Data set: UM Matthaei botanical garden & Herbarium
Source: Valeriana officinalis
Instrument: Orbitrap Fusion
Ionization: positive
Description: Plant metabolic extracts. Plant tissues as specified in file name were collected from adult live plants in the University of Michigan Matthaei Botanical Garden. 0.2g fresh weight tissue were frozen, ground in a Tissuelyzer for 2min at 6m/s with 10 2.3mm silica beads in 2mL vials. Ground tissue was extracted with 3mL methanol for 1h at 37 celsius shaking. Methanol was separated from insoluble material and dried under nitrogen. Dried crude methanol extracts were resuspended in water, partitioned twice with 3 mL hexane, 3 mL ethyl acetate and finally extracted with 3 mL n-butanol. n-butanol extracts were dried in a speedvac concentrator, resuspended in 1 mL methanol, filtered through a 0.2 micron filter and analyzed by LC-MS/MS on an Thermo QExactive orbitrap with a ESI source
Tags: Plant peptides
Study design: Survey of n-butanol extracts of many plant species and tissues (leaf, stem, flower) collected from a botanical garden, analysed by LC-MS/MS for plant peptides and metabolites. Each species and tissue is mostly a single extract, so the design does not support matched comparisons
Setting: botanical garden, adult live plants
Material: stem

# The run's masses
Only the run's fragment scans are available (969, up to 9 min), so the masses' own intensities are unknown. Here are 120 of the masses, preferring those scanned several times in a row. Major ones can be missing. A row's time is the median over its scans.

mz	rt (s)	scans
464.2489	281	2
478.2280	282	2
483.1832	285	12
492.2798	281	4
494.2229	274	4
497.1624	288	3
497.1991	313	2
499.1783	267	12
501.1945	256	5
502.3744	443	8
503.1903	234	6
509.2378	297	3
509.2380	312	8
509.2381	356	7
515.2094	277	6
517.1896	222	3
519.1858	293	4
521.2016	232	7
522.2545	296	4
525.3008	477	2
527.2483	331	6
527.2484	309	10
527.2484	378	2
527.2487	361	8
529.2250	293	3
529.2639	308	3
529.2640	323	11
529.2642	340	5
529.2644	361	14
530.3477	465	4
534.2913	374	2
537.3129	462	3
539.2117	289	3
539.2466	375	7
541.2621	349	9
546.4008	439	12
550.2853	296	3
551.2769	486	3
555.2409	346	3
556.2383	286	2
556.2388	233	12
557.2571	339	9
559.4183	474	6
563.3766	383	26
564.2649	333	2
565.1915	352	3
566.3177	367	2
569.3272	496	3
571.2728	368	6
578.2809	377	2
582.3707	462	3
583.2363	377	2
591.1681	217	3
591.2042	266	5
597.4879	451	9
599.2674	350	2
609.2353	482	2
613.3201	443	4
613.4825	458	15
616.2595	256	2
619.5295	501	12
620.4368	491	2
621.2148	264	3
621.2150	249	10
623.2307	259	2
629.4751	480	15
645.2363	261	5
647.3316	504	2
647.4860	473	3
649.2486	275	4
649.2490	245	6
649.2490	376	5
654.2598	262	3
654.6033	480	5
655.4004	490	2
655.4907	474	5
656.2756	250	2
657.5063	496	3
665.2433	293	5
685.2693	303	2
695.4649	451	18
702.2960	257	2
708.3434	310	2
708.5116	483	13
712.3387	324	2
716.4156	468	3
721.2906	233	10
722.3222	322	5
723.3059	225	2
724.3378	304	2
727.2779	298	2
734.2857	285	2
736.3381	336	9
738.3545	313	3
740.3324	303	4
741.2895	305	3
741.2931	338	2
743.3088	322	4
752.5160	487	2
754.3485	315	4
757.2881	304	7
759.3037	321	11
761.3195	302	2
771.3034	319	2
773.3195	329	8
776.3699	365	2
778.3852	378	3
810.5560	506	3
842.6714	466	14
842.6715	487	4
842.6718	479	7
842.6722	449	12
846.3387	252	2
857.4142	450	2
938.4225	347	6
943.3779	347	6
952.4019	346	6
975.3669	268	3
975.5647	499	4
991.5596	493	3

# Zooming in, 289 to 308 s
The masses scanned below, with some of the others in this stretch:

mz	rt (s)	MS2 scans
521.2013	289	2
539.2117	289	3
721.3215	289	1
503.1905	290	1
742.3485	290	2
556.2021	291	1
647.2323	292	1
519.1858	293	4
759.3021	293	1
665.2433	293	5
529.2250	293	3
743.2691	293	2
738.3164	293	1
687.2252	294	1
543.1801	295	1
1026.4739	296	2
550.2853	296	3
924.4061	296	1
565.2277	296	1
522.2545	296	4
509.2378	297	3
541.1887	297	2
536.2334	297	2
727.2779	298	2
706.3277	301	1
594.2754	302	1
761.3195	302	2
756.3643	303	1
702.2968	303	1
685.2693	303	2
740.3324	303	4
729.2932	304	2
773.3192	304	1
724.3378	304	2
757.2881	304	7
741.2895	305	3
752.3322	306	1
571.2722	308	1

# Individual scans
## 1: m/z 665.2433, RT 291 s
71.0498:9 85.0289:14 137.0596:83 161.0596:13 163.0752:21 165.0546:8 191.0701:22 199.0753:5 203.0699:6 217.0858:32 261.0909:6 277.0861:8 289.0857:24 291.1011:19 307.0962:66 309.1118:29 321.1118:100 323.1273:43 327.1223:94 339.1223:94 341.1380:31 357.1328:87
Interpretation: The ion is C32H41O15+.
Peak assignments:
  71.0498 C4H7O+
  85.0289 C4H5O2+
  137.0596 C8H9O2+
  161.0596 C10H9O2+
  163.0752 C10H11O2+
  165.0546 C9H9O3+
  191.0701 C11H11O3+
  199.0753 C13H11O2+
  203.0699 C12H11O3+
  217.0858 C13H13O3+
  261.0909 C18H13O2+
  277.0861 C18H13O3+
  289.0857 C19H13O3+
  291.1011 C19H15O3+
  307.0962 C19H15O4+
  309.1118 C19H17O4+
  321.1118 C20H17O4+
  323.1273 C20H19O4+
  327.1223 C19H19O5+
  339.1223 C20H19O5+
  341.1380 C20H21O5+
  357.1328 C20H21O6+

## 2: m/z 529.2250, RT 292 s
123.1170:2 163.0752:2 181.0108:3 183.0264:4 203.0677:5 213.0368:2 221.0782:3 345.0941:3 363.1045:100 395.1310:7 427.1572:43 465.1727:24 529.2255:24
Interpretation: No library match. Formula: undetermined.

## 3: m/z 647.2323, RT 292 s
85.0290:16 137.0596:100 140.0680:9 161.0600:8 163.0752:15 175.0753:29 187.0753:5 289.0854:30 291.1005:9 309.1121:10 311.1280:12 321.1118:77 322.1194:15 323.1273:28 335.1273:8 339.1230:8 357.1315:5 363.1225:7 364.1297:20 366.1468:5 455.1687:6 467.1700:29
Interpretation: The ion is C32H39O14+. Likely class: Lignan glycosides.
Peak assignments:
  85.0290 C4H5O2+
  137.0596 C8H9O2+
  161.0600 C10H9O2+
  163.0752 C10H11O2+
  175.0753 C11H11O2+
  187.0753 C12H11O2+
  289.0854 C19H13O3+
  291.1005 C19H15O3+
  309.1121 C19H17O4+
  311.1280 C19H19O4+
  321.1118 C20H17O4+
  322.1194 C20H18O4+•
  323.1273 C20H19O4+
  335.1273 C21H19O4+
  339.1230 C20H19O5+
  363.1225 C22H19O5+
  364.1297 C22H20O5+•
  455.1687 C25H27O8+
  467.1700 C26H27O8+

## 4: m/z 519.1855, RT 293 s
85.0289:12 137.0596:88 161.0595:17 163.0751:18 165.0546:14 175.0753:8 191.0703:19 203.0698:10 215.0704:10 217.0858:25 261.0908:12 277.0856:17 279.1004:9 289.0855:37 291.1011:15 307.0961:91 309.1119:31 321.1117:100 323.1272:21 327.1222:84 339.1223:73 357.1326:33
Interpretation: The ion is C26H31O11+.
Peak assignments:
  85.0289 C4H5O2+
  137.0596 C8H9O2+
  161.0595 C10H9O2+
  163.0751 C10H11O2+
  165.0546 C9H9O3+
  175.0753 C11H11O2+
  191.0703 C11H11O3+
  203.0698 C12H11O3+
  215.0704 C13H11O3+
  217.0858 C13H13O3+
  261.0908 C18H13O2+
  277.0856 C18H13O3+
  279.1004 C18H15O3+
  291.1011 C19H15O3+
  307.0961 C19H15O4+
  309.1119 C19H17O4+
  321.1117 C20H17O4+
  323.1272 C20H19O4+
  327.1222 C19H19O5+
  339.1223 C20H19O5+
  357.1326 C20H21O6+

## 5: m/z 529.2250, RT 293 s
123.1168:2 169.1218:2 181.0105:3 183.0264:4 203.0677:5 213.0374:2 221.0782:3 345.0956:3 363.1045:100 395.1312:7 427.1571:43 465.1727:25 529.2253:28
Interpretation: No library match. Formula: undetermined.

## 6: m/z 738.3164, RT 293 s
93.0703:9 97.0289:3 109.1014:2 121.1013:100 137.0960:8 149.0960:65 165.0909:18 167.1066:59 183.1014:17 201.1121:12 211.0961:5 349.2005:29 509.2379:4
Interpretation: Likely formula C32H48O18 ([M+NH4]+, ion C32H52NO18+).
Peak assignments:
  93.0703 C7H9+
  121.1013 C9H13+
  137.0960 C9H13O+
  149.0960 C10H13O+
  165.0909 C10H13O2+
  167.1066 C10H15O2+
  183.1014 C10H15O3+
  201.1121 C10H17O4+
  211.0961 C11H15O4+
  349.2005 C20H29O5+

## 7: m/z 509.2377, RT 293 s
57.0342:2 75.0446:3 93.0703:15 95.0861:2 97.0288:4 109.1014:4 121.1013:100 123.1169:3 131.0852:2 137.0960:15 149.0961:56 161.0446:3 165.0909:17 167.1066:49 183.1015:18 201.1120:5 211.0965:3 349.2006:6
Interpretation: The ion is C26H37O10+.
Peak assignments:
  93.0703 C7H9+
  121.1013 C9H13+
  137.0960 C9H13O+
  149.0961 C10H13O+
  165.0909 C10H13O2+
  167.1066 C10H15O2+
  183.1015 C10H15O3+
  201.1120 C10H17O4+
  349.2006 C20H29O5+

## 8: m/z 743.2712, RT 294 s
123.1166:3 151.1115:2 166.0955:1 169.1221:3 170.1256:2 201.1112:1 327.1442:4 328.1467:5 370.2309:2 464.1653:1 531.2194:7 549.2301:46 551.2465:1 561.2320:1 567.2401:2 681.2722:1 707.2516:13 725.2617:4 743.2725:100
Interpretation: Comes out with scan 6, and together they fit one molecule, C32H48O18, as [M+NH4]+ there and [M+Na]+ here. Without that clue: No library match. Formula candidates: C29H47N2O20+ 0.78; C42H39N4O9+ 0.18. If C29H47N2O20+: fragments: 725.2617 C29H45N2O19+, 707.2516 C29H43N2O18+, 549.2301 C23H37N2O13+, 531.2194 C23H35N2O12+, 327.1442 C16H23O7+, 169.1221 C10H17O2+, 123.1166 C9H15+. Neutral losses: 2 H2O to 707.2516.

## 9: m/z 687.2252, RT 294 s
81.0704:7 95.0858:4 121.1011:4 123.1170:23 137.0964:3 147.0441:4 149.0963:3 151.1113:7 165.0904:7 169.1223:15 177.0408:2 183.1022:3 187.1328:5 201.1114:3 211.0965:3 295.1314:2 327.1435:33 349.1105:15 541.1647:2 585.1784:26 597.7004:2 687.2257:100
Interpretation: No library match. Formula candidates: C29H39N2O17+ 0.27. Low-mass fragments fit 149.0963 C10H13O+, 137.0964 C9H13O+, 123.1170 C9H15+, 121.1011 C9H13+, 95.0858 C7H11+, 81.0704 C6H9+.

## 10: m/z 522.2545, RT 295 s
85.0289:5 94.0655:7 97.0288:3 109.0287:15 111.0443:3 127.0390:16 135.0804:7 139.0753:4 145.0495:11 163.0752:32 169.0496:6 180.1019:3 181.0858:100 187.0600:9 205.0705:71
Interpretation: Likely formula C23H36O12 ([M+NH4]+, ion C23H40NO12+).
Peak assignments:
  85.0289 C4H5O2+
  109.0287 C6H5O2+
  127.0390 C6H7O3+
  135.0804 C9H11O+
  145.0495 C6H9O4+
  163.0752 C10H11O2+
  169.0496 C8H9O4+
  181.0858 C10H13O3+
  187.0600 C8H11O5+
  205.0705 C8H13O6+

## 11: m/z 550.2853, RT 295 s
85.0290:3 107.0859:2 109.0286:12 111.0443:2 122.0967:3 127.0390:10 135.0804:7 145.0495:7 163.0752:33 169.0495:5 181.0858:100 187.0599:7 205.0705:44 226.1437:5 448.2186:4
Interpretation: The ion is C25H44NO12+.
Peak assignments:
  109.0286 C6H5O2+
  127.0390 C6H7O3+
  135.0804 C9H11O+
  145.0495 C6H9O4+
  163.0752 C10H11O2+
  169.0495 C8H9O4+
  181.0858 C10H13O3+
  187.0599 C8H11O5+
  205.0705 C8H13O6+
  226.1437 C12H20NO3+
  448.2186 C20H34NO10+

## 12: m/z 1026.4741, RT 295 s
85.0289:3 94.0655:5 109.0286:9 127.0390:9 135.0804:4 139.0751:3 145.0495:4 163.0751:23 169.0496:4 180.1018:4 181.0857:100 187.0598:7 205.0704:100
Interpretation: Elutes with scan 10, and the two masses fit one molecule, C23H36O12, as [M+NH4]+ there and [2M+NH4]+ here. The ion is then C46H76NO24+.
Peak assignments:
  94.0655 C6H8N+
  109.0286 C6H5O2+
  127.0390 C6H7O3+
  135.0804 C9H11O+
  145.0495 C6H9O4+
  163.0751 C10H11O2+
  181.0857 C10H13O3+
  187.0598 C8H11O5+
  205.0704 C8H13O6+

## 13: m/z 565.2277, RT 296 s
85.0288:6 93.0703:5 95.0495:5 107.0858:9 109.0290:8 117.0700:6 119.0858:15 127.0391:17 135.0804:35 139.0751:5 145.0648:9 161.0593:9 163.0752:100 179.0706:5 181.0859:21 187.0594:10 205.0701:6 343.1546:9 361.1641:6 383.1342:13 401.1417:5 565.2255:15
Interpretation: Best ion formula, uncertain: C28H37O12+.
Peak assignments:
  85.0288 C4H5O2+
  93.0703 C7H9+
  95.0495 C6H7O+
  107.0858 C8H11+
  109.0290 C6H5O2+
  117.0700 C9H9+
  119.0858 C9H11+
  127.0391 C6H7O3+
  135.0804 C9H11O+
  139.0751 C8H11O2+
  145.0648 C10H9O+
  161.0593 C10H9O2+
  163.0752 C10H11O2+
  179.0706 C10H11O3+
  181.0859 C10H13O3+
  187.0594 C8H11O5+
  205.0701 C8H13O6+
  343.1546 C20H23O5+
  361.1641 C20H25O6+
  383.1342 C18H23O9+
  565.2255 C28H37O12+ (precursor)

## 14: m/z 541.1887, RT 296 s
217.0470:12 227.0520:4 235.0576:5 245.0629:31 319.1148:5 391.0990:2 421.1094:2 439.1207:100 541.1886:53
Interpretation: Likely formula C23H34O13 ([M+Na]+, ion C23H34NaO13+). Likely class: Organooxygen compounds.
Peak assignments:
  217.0470 C10H10NaO4+
  235.0576 C10H12NaO5+
  245.0629 C8H14NaO7+
  319.1148 C15H20NaO6+
  439.1207 C18H24NaO11+
  541.1886 C23H34NaO13+ (precursor)
Candidates for C23H34O13 [M+Na]+, with the chance of each:
  CC(=O)OC1C(OCC2=COC(OC(=O)CC(C)C)C3C2C2OC2C3(O)CO)OC(CO)C(O)C1O (in silico), p=10%
  CC(=O)OCC1OC(OCC2=COC(OC(=O)CC(C)C)C3C2C2OC2C3(O)CO)C(O)C(O)C1O (in silico), p=3%
  none of these, p=87%

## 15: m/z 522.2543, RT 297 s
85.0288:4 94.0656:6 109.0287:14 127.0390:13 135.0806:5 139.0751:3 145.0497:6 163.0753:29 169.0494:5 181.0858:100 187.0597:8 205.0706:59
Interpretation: Likely formula C23H36O12 ([M+NH4]+, ion C23H40NO12+).
Peak assignments:
  85.0288 C4H5O2+
  109.0287 C6H5O2+
  127.0390 C6H7O3+
  135.0806 C9H11O+
  145.0497 C6H9O4+
  163.0753 C10H11O2+
  169.0494 C8H9O4+
  181.0858 C10H13O3+
  187.0597 C8H11O5+
  205.0706 C8H13O6+

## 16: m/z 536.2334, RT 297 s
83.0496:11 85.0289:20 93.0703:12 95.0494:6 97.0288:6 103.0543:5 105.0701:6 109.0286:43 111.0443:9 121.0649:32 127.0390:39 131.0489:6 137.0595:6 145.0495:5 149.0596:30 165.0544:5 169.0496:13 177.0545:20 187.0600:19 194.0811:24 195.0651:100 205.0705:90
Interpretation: Comes out with scan 14, and the two masses fit one molecule, C23H34O13, as [M+Na]+ there and [M+NH4]+ here. That would make the ion C23H38NO13+.
Peak assignments:
  83.0496 C5H7O+
  85.0289 C4H5O2+
  93.0703 C7H9+
  95.0494 C6H7O+
  97.0288 C5H5O2+
  103.0543 C8H7+
  105.0701 C8H9+
  109.0286 C6H5O2+
  111.0443 C6H7O2+
  121.0649 C8H9O+
  127.0390 C6H7O3+
  131.0489 C9H7O+
  137.0595 C8H9O2+
  145.0495 C6H9O4+
  149.0596 C9H9O2+
  165.0544 C9H9O3+
  169.0496 C8H9O4+
  177.0545 C10H9O3+
  187.0600 C8H11O5+
  194.0811 C10H12NO3+
  195.0651 C10H11O4+
  205.0705 C8H13O6+

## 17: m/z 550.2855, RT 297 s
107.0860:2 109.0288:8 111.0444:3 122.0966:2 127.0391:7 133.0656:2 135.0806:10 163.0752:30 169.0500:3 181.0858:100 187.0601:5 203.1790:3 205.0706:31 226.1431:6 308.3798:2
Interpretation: The ion is C25H44NO12+. Likely class: Prenol lipids.
Peak assignments:
  109.0288 C6H5O2+
  127.0391 C6H7O3+
  135.0806 C9H11O+
  163.0752 C10H11O2+
  181.0858 C10H13O3+
  187.0601 C8H11O5+
  205.0706 C8H13O6+
  226.1431 C12H20NO3+

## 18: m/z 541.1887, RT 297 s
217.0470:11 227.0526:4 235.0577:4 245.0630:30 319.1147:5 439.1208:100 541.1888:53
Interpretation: Likely formula C23H34O13 ([M+Na]+, ion C23H34NaO13+). Likely class: Organooxygen compounds.
Peak assignments:
  217.0470 C10H10NaO4+
  235.0577 C10H12NaO5+
  245.0630 C8H14NaO7+
  319.1147 C15H20NaO6+
  439.1208 C18H24NaO11+
  541.1888 C23H34NaO13+ (precursor)
Candidates for C23H34O13 [M+Na]+, with the chance of each:
  CC(=O)OC1C(OCC2=COC(OC(=O)CC(C)C)C3C2C2OC2C3(O)CO)OC(CO)C(O)C1O (in silico), p=10%
  CC(=O)OCC1OC(OCC2=COC(OC(=O)CC(C)C)C3C2C2OC2C3(O)CO)C(O)C(O)C1O (in silico), p=3%
  none of these, p=87%

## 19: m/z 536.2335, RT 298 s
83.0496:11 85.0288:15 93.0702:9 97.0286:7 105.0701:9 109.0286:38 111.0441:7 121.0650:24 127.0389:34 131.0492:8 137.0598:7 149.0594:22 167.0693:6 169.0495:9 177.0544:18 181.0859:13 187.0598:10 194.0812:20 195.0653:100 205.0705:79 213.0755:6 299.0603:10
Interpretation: Elutes with scan 14, and the two masses fit one molecule, C23H34O13, as [M+Na]+ there and [M+NH4]+ here. The ion is then C23H38NO13+.
Peak assignments:
  83.0496 C5H7O+
  85.0288 C4H5O2+
  93.0702 C7H9+
  97.0286 C5H5O2+
  105.0701 C8H9+
  109.0286 C6H5O2+
  111.0441 C6H7O2+
  121.0650 C8H9O+
  127.0389 C6H7O3+
  131.0492 C9H7O+
  137.0598 C8H9O2+
  149.0594 C9H9O2+
  169.0495 C8H9O4+
  177.0544 C10H9O3+
  181.0859 C10H13O3+
  187.0598 C8H11O5+
  194.0812 C10H12NO3+
  195.0653 C10H11O4+
  205.0705 C8H13O6+
  213.0755 C10H13O5+
  299.0603 C9H15O11+

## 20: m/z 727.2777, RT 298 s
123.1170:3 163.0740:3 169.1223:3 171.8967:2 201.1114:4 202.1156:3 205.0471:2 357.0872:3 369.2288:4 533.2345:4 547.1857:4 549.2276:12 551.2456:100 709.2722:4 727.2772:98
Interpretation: Best ion formula, uncertain: C32H48NaO17+. A better scan would help confirm this.
Peak assignments:
  551.2456 C26H40NaO11+
  727.2772 C32H48NaO17+ (precursor)

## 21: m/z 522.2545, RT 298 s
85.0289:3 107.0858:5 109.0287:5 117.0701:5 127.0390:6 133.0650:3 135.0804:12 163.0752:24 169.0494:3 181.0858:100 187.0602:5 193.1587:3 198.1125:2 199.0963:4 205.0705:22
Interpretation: Likely formula C23H36O12 ([M+NH4]+, ion C23H40NO12+).
Peak assignments:
  107.0858 C8H11+
  109.0287 C6H5O2+
  117.0701 C9H9+
  127.0390 C6H7O3+
  135.0804 C9H11O+
  163.0752 C10H11O2+
  181.0858 C10H13O3+
  187.0602 C8H11O5+
  205.0705 C8H13O6+

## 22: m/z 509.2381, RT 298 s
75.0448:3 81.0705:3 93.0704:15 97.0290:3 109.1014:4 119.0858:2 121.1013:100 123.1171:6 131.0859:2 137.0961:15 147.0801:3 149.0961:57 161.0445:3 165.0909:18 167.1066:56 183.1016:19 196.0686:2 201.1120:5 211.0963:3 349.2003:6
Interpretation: The ion is C26H37O10+.
Peak assignments:
  93.0704 C7H9+
  121.1013 C9H13+
  123.1171 C9H15+
  137.0961 C9H13O+
  149.0961 C10H13O+
  165.0909 C10H13O2+
  167.1066 C10H15O2+
  183.1016 C10H15O3+
  201.1120 C10H17O4+
  349.2003 C20H29O5+

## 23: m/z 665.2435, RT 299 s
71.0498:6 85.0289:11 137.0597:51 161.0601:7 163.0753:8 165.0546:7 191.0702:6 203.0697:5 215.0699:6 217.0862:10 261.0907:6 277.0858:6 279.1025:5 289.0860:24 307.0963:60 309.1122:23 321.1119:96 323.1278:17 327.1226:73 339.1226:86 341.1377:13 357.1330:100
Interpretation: The ion is C32H41O15+.
Peak assignments:
  71.0498 C4H7O+
  85.0289 C4H5O2+
  137.0597 C8H9O2+
  161.0601 C10H9O2+
  163.0753 C10H11O2+
  165.0546 C9H9O3+
  191.0702 C11H11O3+
  203.0697 C12H11O3+
  215.0699 C13H11O3+
  217.0862 C13H13O3+
  261.0907 C18H13O2+
  277.0858 C18H13O3+
  279.1025 C18H15O3+
  289.0860 C19H13O3+
  307.0963 C19H15O4+
  309.1122 C19H17O4+
  321.1119 C20H17O4+
  323.1278 C20H19O4+
  327.1226 C19H19O5+
  339.1226 C20H19O5+
  341.1377 C20H21O5+
  357.1330 C20H21O6+

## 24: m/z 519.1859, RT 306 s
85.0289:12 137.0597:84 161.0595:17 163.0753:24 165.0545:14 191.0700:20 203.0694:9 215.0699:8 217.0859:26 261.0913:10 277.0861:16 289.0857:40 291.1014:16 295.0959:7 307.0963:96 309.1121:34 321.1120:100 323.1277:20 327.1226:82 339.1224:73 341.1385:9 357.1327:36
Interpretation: The ion is C26H31O11+.
Peak assignments:
  85.0289 C4H5O2+
  137.0597 C8H9O2+
  161.0595 C10H9O2+
  163.0753 C10H11O2+
  165.0545 C9H9O3+
  191.0700 C11H11O3+
  203.0694 C12H11O3+
  215.0699 C13H11O3+
  217.0859 C13H13O3+
  261.0913 C18H13O2+
  277.0861 C18H13O3+
  291.1014 C19H15O3+
  295.0959 C18H15O4+
  307.0963 C19H15O4+
  309.1121 C19H17O4+
  321.1120 C20H17O4+
  323.1277 C20H19O4+
  327.1226 C19H19O5+
  339.1224 C20H19O5+
  341.1385 C20H21O5+
  357.1327 C20H21O6+

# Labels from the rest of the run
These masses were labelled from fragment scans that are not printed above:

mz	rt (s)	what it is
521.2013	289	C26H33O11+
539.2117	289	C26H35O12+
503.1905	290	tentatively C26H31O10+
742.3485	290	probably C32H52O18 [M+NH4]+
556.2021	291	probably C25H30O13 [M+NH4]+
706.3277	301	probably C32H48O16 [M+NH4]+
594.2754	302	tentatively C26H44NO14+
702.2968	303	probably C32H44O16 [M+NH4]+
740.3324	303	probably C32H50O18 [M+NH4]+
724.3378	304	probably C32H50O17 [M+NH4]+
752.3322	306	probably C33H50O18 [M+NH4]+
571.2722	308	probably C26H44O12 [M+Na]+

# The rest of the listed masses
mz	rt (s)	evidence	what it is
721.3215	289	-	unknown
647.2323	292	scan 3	C32H39O14+
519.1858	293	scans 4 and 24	C26H31O11+
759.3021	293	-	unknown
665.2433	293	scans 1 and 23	C32H41O15+
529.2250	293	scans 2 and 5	unknown
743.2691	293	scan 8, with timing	probably [M+Na]+ of the molecule that gives 738.3164 (C32H48O18)
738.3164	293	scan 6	probably C32H48O18 [M+NH4]+
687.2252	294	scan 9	unknown
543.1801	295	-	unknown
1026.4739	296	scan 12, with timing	probably [2M+NH4]+ of the molecule that gives 522.2545 (C23H36O12)
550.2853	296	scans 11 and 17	C25H44NO12+
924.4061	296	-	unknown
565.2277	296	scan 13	tentatively C28H37O12+
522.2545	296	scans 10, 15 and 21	probably C23H36O12 [M+NH4]+
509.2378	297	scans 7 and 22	C26H37O10+
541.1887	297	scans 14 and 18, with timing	probably [M+Na]+ of the molecule that gives 536.2334 (C23H34O13)
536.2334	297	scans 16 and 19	probably C23H34O13 [M+NH4]+
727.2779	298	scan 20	tentatively C32H48NaO17+
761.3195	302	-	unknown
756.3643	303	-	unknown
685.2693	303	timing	probably [M+H]+ of the molecule that gives 702.2968 (C32H44O16)
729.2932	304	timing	probably [M+Na]+ of the molecule that gives 724.3378 (C32H50O17)
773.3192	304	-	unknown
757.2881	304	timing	probably [M+Na]+ of the molecule that gives 752.3322 (C33H50O18)
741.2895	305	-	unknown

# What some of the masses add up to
- At 293 s, 2 masses probably come from one molecule, C32H48O18: 738.3164 [M+NH4]+ and 743.2691 [M+Na]+.
- At 296 s, 2 masses probably come from one molecule, C23H36O12: 522.2545 [M+NH4]+ and 1026.4739 [2M+NH4]+.
- At 297 s, 2 masses probably come from one molecule, C23H34O13: 536.2334 [M+NH4]+ and 541.1887 [M+Na]+.
- At 303 s, 2 masses probably come from one molecule, C32H44O16: 702.2968 [M+NH4]+ and 685.2693 [M+H]+.
- At 304 s, 2 masses probably come from one molecule, C32H50O17: 724.3378 [M+NH4]+ and 729.2932 [M+Na]+.
- At 306 s, 2 masses probably come from one molecule, C33H50O18: 752.3322 [M+NH4]+ and 757.2881 [M+Na]+.